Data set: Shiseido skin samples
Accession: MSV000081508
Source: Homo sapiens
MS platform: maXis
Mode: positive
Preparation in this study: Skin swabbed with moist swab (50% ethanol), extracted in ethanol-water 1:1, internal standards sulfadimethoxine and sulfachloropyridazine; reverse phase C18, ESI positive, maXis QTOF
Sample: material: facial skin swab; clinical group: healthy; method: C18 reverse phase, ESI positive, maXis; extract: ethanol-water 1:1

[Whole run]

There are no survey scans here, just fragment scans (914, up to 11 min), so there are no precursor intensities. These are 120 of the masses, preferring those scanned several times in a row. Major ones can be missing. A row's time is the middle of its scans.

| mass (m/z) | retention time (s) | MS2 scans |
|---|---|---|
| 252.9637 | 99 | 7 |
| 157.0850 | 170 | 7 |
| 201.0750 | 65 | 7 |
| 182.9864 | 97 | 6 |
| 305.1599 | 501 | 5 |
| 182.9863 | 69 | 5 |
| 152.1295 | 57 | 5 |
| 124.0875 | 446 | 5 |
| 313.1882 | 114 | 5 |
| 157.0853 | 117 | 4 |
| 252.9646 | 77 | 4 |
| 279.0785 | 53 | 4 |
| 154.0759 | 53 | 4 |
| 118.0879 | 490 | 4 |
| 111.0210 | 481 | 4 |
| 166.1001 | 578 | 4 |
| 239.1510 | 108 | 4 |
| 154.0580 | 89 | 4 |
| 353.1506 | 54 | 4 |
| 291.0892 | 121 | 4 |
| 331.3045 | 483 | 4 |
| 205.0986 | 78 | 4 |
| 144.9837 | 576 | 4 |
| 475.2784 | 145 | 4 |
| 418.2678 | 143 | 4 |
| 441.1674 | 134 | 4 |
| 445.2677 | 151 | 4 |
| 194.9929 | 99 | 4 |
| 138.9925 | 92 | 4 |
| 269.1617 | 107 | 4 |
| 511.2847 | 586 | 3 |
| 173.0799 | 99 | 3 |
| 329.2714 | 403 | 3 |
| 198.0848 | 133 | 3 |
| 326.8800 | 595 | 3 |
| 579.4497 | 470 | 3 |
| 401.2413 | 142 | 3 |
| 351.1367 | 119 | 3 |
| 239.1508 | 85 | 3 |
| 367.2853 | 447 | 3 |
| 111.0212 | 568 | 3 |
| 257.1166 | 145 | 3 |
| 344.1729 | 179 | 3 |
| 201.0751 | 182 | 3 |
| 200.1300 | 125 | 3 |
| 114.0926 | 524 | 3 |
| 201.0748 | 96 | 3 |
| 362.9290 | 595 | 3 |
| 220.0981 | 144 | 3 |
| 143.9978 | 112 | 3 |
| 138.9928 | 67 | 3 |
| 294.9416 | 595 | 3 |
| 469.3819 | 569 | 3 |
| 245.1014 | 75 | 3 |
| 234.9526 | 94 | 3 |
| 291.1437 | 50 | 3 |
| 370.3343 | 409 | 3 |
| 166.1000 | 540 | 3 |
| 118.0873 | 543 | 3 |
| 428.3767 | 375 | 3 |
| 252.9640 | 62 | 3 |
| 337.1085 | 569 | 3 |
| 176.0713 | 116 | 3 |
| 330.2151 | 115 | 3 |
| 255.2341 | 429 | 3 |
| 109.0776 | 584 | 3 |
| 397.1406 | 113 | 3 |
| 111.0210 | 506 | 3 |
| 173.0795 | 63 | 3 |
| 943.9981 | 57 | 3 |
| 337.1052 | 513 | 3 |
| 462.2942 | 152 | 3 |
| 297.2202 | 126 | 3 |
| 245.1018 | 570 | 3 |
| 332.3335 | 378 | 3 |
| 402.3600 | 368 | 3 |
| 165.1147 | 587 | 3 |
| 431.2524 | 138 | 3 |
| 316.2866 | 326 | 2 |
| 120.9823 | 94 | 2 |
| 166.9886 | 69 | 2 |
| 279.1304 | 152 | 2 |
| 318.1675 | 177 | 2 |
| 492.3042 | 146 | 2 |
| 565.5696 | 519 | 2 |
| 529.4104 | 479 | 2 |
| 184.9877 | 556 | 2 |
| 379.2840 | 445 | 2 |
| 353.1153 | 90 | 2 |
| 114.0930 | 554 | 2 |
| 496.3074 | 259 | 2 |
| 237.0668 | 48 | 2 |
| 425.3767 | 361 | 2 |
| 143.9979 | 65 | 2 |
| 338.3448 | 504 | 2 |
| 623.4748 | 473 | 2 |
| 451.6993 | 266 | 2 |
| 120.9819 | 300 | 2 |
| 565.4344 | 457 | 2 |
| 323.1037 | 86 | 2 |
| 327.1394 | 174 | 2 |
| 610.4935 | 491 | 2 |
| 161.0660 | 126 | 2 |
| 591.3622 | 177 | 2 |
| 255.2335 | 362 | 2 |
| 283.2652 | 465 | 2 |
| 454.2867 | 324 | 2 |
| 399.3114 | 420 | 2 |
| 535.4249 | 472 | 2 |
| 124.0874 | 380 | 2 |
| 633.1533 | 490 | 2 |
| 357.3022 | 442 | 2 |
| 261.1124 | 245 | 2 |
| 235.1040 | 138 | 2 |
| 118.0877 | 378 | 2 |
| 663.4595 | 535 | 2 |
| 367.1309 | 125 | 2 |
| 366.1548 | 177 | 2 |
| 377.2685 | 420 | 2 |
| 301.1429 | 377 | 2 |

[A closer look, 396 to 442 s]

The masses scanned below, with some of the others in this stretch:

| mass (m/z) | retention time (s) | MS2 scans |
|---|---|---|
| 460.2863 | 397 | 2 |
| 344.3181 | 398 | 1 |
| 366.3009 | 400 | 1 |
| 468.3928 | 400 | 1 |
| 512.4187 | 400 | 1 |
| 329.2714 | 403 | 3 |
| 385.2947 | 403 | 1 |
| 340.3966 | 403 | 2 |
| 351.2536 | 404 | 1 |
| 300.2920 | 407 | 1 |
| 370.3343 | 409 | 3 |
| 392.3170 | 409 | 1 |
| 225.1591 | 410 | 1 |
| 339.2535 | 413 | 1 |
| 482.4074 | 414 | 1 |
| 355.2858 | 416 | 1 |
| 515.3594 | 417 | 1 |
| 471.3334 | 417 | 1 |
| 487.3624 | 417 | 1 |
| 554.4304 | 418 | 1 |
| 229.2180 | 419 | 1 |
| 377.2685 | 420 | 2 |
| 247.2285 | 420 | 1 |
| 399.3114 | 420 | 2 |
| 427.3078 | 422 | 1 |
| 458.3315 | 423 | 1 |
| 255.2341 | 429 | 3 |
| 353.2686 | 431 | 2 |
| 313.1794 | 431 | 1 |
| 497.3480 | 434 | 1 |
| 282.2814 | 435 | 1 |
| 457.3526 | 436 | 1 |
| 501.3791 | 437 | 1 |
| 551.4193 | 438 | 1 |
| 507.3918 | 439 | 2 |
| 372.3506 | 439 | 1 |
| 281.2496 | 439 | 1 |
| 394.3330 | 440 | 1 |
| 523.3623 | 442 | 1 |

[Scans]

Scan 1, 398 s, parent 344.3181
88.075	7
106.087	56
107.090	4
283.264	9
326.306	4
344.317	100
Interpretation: [M+H]+ of C20H41NO3; probably N,N-bis(2-hydroxyethyl)hexadecanamide, CCCCCCCCCCCCCCCC(=O)N(CCO)CCO or a near isomer. Confidence 0.78. Likely class: Fatty Acyls.
Peak formulas, by exact mass: m/z 88.075 C4H10NO+ | m/z 106.087 C4H12NO2+ | m/z 283.264 C18H35O2+ loss of C2H7NO | m/z 326.306 C20H40NO2+ loss of H2O | m/z 344.317 precursor

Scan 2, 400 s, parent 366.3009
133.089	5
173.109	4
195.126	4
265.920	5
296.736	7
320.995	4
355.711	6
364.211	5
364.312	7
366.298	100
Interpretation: Elutes with scan 1, and together they fit one molecule, C20H41NO3, as [M+H]+ there and [M+Na]+ here. So this ion is probably C20H41NNaO3+.

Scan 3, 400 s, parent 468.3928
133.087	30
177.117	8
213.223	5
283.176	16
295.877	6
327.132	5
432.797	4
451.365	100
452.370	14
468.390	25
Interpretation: Ion C24H54NO7+, likely [M+NH4]+ of C24H50O7; structure open. Confidence 0.88. Likely class: Organooxygen compounds. A better scan would help confirm this.
Peak formulas, by exact mass: m/z 213.223 C14H29O+ | m/z 283.176 C12H27O7+ loss of C12H27N | m/z 451.365 C24H51O7+ loss of NH3 | m/z 468.390 precursor
Structure candidates for C24H50O7 [M+NH4]+, most likely first: Hexaethylene glycol monododecyl ether, CCCCCCCCCCCCOCCOCCOCCOCCOCCOCCO: 0.36 | CCCCCCCCCCC(C)OCCOCCOCCOCCOCCOCCO (in silico): 0.03 | CCCCCCCC(CCCC)OCCOCCOCCOCCOCCOCCO: 0.03 | something else: 0.58

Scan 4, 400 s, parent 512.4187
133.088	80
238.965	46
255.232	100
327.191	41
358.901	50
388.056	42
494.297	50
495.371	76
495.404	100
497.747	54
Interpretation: The ion is C26H58NO8+. A better scan would help confirm this. Much of the strong signal is not assigned to this ion.

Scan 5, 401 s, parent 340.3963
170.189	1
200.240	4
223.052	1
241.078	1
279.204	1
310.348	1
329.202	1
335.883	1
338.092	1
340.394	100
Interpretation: Best ion formula, uncertain: C23H50N+. A better scan would help confirm this. Confidence 0.77.
Peak formulas, by exact mass: m/z 170.189 C11H24N+ loss of C12H26 | m/z 200.240 C13H30N+ loss of C10H20 | m/z 310.348 C21H44N+ loss of C2H6 | m/z 340.394 precursor

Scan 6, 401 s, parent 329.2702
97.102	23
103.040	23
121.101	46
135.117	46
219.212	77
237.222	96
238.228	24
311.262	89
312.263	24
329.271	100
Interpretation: Likely the lipid MG 16:1 (C19H36O4, [M+H]+). Confidence 0.74.
Peak formulas, by exact mass: m/z 97.102 C7H13+ | m/z 103.040 C4H7O3+ | m/z 121.101 C9H13+ | m/z 135.117 C10H15+ | m/z 219.212 C16H27+ | m/z 237.222 C16H29O+ loss of C3H8O3 | m/z 311.262 C19H35O3+ loss of H2O | m/z 329.271 precursor

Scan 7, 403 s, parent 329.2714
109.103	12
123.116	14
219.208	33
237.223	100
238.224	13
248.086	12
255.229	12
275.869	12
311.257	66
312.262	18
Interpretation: A weak lead: MG 16:1, C19H36O4, [M+H]+. A better scan would help confirm this. Confidence 0.54.
Peak formulas, by exact mass: m/z 109.103 C8H13+ | m/z 123.116 C9H15+ | m/z 237.223 C16H29O+ loss of C3H8O3 | m/z 255.229 C16H31O2+ loss of C3H6O2 | m/z 311.257 C19H35O3+ loss of H2O

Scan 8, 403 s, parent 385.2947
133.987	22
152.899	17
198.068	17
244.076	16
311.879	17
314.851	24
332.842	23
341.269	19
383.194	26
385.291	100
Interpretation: The ion is C20H42NaO5+. Another ion of the same compound would help confirm this.

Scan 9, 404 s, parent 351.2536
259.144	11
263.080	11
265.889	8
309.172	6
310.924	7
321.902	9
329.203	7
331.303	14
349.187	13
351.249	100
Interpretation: Elutes with scan 6, and together they fit one molecule, C19H36O4, as [M+H]+ there and [M+Na]+ here. The ion is then C19H36NaO4+.

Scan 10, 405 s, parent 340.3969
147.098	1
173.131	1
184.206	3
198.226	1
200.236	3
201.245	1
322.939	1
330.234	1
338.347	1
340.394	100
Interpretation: Best ion formula, uncertain: C23H50N+. A better scan would help confirm this.

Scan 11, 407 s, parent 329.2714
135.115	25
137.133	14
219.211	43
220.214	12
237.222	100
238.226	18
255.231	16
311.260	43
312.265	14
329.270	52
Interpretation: Likely the lipid MG 16:1 (C19H36O4, [M+H]+). Confidence 0.76.
Peak formulas, by exact mass: m/z 137.133 C10H17+ loss of C9H20O4 | m/z 219.211 C16H27+ | m/z 237.222 C16H29O+ loss of C3H8O3 | m/z 255.231 C16H31O2+ loss of C3H6O2 | m/z 311.260 C19H35O3+ loss of H2O | m/z 329.270 precursor

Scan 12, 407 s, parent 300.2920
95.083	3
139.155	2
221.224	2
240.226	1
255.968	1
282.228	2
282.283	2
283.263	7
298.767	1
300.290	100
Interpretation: The ion is C18H38NO2+.

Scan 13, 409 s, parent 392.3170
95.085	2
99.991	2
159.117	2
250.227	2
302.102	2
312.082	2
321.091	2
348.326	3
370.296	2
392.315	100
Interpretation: Best ion formula, uncertain: C22H43NNaO3+. Another ion of the same compound would help confirm this.

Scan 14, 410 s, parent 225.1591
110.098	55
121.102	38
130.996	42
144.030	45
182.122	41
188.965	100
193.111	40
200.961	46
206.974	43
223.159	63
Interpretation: Fragments with one fitting formula: 121.102 C9H13+, 110.098 C7H12N+.

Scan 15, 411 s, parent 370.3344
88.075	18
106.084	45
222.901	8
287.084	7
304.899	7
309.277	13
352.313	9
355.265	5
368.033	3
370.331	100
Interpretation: Best ion formula, uncertain: C22H44NO3+. A better scan would help confirm this. Confidence 0.88.
Peak formulas, by exact mass: m/z 88.075 C4H10NO+ | m/z 106.084 C4H12NO2+ | m/z 309.277 C20H37O2+ loss of C2H7NO | m/z 370.331 precursor

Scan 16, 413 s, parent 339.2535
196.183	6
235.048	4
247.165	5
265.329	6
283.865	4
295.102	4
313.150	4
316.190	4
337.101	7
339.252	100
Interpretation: The ion is C18H36NaO4+. Another ion of the same compound would help confirm this.

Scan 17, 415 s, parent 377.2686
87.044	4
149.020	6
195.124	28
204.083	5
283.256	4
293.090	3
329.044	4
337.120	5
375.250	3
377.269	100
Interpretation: The ion is C21H38NaO4+. Another ion of the same compound would help confirm this.

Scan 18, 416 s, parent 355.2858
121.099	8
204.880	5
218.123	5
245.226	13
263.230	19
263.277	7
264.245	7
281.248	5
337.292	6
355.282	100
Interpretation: Best ion formula, uncertain: C21H39O4+. A better scan would help confirm this.

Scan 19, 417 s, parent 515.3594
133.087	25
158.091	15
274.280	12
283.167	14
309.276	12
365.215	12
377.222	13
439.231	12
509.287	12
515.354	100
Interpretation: Best ion formula, uncertain: C26H52NaO8+. Another ion of the same compound would help confirm this.

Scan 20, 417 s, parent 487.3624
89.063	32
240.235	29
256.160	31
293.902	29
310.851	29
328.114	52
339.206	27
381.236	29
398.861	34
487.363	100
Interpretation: The ion is C25H52NaO7+. Another ion of the same compound would help confirm this. Much of the strong signal is not assigned to this ion.

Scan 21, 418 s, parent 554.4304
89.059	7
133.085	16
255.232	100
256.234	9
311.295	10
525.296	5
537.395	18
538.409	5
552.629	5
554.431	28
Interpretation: [M+NH4]+ of C28H56O9; probably CCCCCCCCCCCCCC(=O)OCCOCCOCCOCCOCCOCCOCCO or a near isomer. Confidence 0.70.
Peak formulas, by exact mass: m/z 89.059 C4H9O2+ | m/z 133.085 C6H13O3+ | m/z 255.232 C16H31O2+ | m/z 537.395 C28H57O9+ loss of NH3 | m/z 554.431 precursor

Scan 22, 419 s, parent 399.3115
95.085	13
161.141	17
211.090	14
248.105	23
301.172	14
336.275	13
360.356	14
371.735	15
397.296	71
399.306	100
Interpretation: Best ion formula, uncertain: C21H44NaO5+. Another ion of the same compound would help confirm this.

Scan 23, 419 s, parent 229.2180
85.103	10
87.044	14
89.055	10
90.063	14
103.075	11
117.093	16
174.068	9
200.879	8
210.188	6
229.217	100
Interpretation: The ion is C14H29O2+. A better scan would help confirm this.

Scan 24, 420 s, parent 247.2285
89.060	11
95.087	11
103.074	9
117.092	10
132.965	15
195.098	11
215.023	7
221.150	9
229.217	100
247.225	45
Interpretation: Best ion formula, uncertain: C14H31O3+. A better scan would help confirm this. Confidence 0.70.
Peak formulas, by exact mass: m/z 95.087 C7H11+ | m/z 103.074 C5H11O2+ loss of C9H20O | m/z 117.092 C6H13O2+ loss of C8H18O | m/z 229.217 C14H29O2+ loss of H2O | m/z 247.225 precursor

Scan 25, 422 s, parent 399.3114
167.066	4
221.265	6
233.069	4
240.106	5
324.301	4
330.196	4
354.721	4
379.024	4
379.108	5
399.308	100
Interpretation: Best ion formula, uncertain: C21H44NaO5+. Another ion of the same compound would help confirm this.

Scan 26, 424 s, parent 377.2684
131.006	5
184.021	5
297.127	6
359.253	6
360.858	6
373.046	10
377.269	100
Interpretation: The ion is C21H38NaO4+. Another ion of the same compound would help confirm this.

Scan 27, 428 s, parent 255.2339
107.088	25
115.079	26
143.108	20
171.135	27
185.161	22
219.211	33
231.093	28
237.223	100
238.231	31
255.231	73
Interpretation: Ion C16H31O2+, likely [M+H]+ of C16H30O2; structure open.

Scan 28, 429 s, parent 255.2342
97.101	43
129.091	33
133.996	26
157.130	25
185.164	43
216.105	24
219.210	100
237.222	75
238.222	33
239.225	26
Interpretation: Tentative formulas, best first: C16H31O2+ 0.56. If C16H31O2+: peaks explained: 237.222 C16H29O+, 219.210 C16H27+, 129.091 C7H13O2+, 97.101 C7H13+. Mass differences fit H2O to 237.222.

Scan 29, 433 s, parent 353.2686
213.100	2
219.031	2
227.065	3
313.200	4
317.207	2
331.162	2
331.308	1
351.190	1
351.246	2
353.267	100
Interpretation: The ion is C19H38NaO4+. Another ion of the same compound would help confirm this.

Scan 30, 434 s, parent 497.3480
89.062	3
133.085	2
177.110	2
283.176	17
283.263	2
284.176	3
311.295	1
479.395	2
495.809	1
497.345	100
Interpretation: Best ion formula, uncertain: C28H49O7+. Confidence 0.56.
Peak formulas, by exact mass: m/z 283.176 C12H27O7+ | m/z 283.263 C18H35O2+ | m/z 311.295 C20H39O2+ loss of C8H10O5 | m/z 497.345 precursor

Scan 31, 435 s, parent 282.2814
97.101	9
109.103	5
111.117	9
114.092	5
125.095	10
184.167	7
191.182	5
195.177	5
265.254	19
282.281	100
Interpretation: Ion C18H36NO+, likely [M+H]+ of C18H35NO; structure open. Confidence 0.80.
Peak formulas, by exact mass: m/z 97.101 C7H13+ loss of C11H23NO | m/z 109.103 C8H13+ loss of C10H23NO | m/z 111.117 C8H15+ loss of C10H21NO | m/z 114.092 C6H12NO+ loss of C12H24 | m/z 125.095 C8H13O+ loss of C10H23N | m/z 195.177 C13H23O+ loss of C5H13N | m/z 265.254 C18H33O+ loss of NH3 | m/z 282.281 precursor

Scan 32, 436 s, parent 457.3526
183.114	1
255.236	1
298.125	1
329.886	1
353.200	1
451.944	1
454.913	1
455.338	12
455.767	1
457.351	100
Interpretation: Best ion formula, uncertain: C26H49O6+. A better scan would help confirm this.

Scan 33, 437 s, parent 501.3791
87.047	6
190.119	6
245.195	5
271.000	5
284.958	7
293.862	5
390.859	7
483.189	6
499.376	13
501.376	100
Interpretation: Best ion formula, uncertain: C26H54NaO7+. Another ion of the same compound would help confirm this.

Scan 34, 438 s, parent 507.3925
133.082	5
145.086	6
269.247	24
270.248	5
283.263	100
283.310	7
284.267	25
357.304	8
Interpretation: Best ion formula, uncertain: C27H55O8+. Confidence 0.58.
Peak formulas, by exact mass: m/z 145.086 C7H13O3+ | m/z 269.247 C17H33O2+ | m/z 283.263 C18H35O2+ | m/z 357.304 C21H41O4+ loss of C6H14O4
Structure candidates for C27H54O8 [M+H]+, most likely first: CCCCCCCCCCCCCCCC(=O)OCCOCC(O)COCCOCCOCCO (in silico): 0.14 | something else: 0.86

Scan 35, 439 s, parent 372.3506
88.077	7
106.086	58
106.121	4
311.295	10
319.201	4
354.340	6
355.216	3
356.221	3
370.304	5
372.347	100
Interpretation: Best ion formula, uncertain: C22H46NO3+. A better scan would help confirm this. Confidence 0.71.
Peak formulas, by exact mass: m/z 88.077 C4H10NO+ | m/z 106.086 C4H12NO2+ | m/z 311.295 C20H39O2+ loss of C2H7NO | m/z 354.340 C22H44NO2+ loss of H2O | m/z 372.347 precursor

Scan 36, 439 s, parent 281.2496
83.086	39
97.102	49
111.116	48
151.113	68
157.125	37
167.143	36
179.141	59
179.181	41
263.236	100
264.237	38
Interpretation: Best ion formula, uncertain: C18H33O2+. Confidence 0.86.
Peak formulas, by exact mass: m/z 83.086 C6H11+ loss of C12H22O2 | m/z 97.102 C7H13+ loss of C11H20O2 | m/z 111.116 C8H15+ loss of C10H18O2 | m/z 151.113 C10H15O+ loss of C8H18O | m/z 167.143 C11H19O+ loss of C7H14O | m/z 179.181 C13H23+ loss of C5H10O2 | m/z 263.236 C18H31O+ loss of H2O

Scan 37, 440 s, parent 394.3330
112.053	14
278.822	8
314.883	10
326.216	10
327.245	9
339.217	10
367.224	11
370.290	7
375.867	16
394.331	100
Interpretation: The ion is C22H45NNaO3+. Another ion of the same compound would help confirm this.

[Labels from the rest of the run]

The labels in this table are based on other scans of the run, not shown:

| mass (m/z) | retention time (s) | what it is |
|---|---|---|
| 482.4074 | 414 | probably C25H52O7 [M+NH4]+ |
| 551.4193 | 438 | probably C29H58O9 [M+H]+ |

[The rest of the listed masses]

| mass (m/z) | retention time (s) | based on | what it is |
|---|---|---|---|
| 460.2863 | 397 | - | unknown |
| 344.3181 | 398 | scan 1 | likely N,N-bis(2-hydroxyethyl)hexadecanamide or an isomer, C20H41NO3 [M+H]+, usually a lab contaminant |
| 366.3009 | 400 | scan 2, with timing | probably [M+Na]+ of the molecule that gives 344.3181 (likely N,N-bis(2-hydroxyethyl)hexadecanamide or an isomer), usually a lab contaminant |
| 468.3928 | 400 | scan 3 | probably C24H50O7 [M+NH4]+ |
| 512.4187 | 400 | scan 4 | probably C26H58NO8+ (the spectrum may be mixed) |
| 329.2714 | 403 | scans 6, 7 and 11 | likely MG 16:1, C19H36O4 [M+H]+ |
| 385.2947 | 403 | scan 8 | probably C20H42NaO5+ |
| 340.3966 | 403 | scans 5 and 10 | tentatively C23H50N+ |
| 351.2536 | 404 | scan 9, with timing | probably [M+Na]+ of the molecule that gives 329.2714 (likely MG 16:1) |
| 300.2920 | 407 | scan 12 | probably C18H38NO2+ |
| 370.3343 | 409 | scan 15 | tentatively C22H44NO3+ |
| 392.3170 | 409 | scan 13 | tentatively C22H43NNaO3+ |
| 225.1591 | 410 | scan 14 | unknown |
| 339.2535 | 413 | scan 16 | probably C18H36NaO4+ |
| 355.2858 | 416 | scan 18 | tentatively C21H39O4+ |
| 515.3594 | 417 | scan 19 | tentatively C26H52NaO8+ |
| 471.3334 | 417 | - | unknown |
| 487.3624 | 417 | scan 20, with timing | probably [M+Na]+ of the molecule that gives 482.4074 (C25H52O7) |
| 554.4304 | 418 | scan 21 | likely CCCCCCCCCCCCCC(=O)OCCOCCOCCOCCOCCOCCOCCO or an isomer, C28H56O9 [M+NH4]+, usually a lab contaminant |
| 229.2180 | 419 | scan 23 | probably C14H29O2+ |
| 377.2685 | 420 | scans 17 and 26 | probably C21H38NaO4+ |
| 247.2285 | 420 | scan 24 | tentatively C14H31O3+ |
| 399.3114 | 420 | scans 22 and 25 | tentatively C21H44NaO5+ |
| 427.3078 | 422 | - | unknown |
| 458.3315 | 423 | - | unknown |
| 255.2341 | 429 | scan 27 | probably C16H30O2 [M+H]+ |
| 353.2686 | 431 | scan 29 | probably C19H38NaO4+ |
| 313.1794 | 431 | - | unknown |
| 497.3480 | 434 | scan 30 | tentatively C28H49O7+ |
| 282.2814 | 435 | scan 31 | probably C18H35NO [M+H]+ |
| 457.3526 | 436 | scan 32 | tentatively C26H49O6+ |
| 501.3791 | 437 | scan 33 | tentatively C26H54NaO7+ |
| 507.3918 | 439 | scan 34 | tentatively C27H55O8+ |
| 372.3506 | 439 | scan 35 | tentatively C22H46NO3+ |
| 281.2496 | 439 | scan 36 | tentatively C18H33O2+ |
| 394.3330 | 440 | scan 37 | probably C22H45NNaO3+ |
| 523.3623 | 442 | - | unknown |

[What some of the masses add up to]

- At 398 s, 2 masses probably come from one molecule, likely N,N-bis(2-hydroxyethyl)hexadecanamide or an isomer (C20H41NO3), usually a lab contaminant: 344.3181 [M+H]+ and 366.3009 [M+Na]+.
- At 403 s, 2 masses probably come from one molecule, likely MG 16:1 (C19H36O4): 329.2714 [M+H]+ and 351.2536 [M+Na]+.
- At 414 s, 2 masses probably come from one molecule, C25H52O7: 482.4074 [M+NH4]+ and 487.3624 [M+Na]+.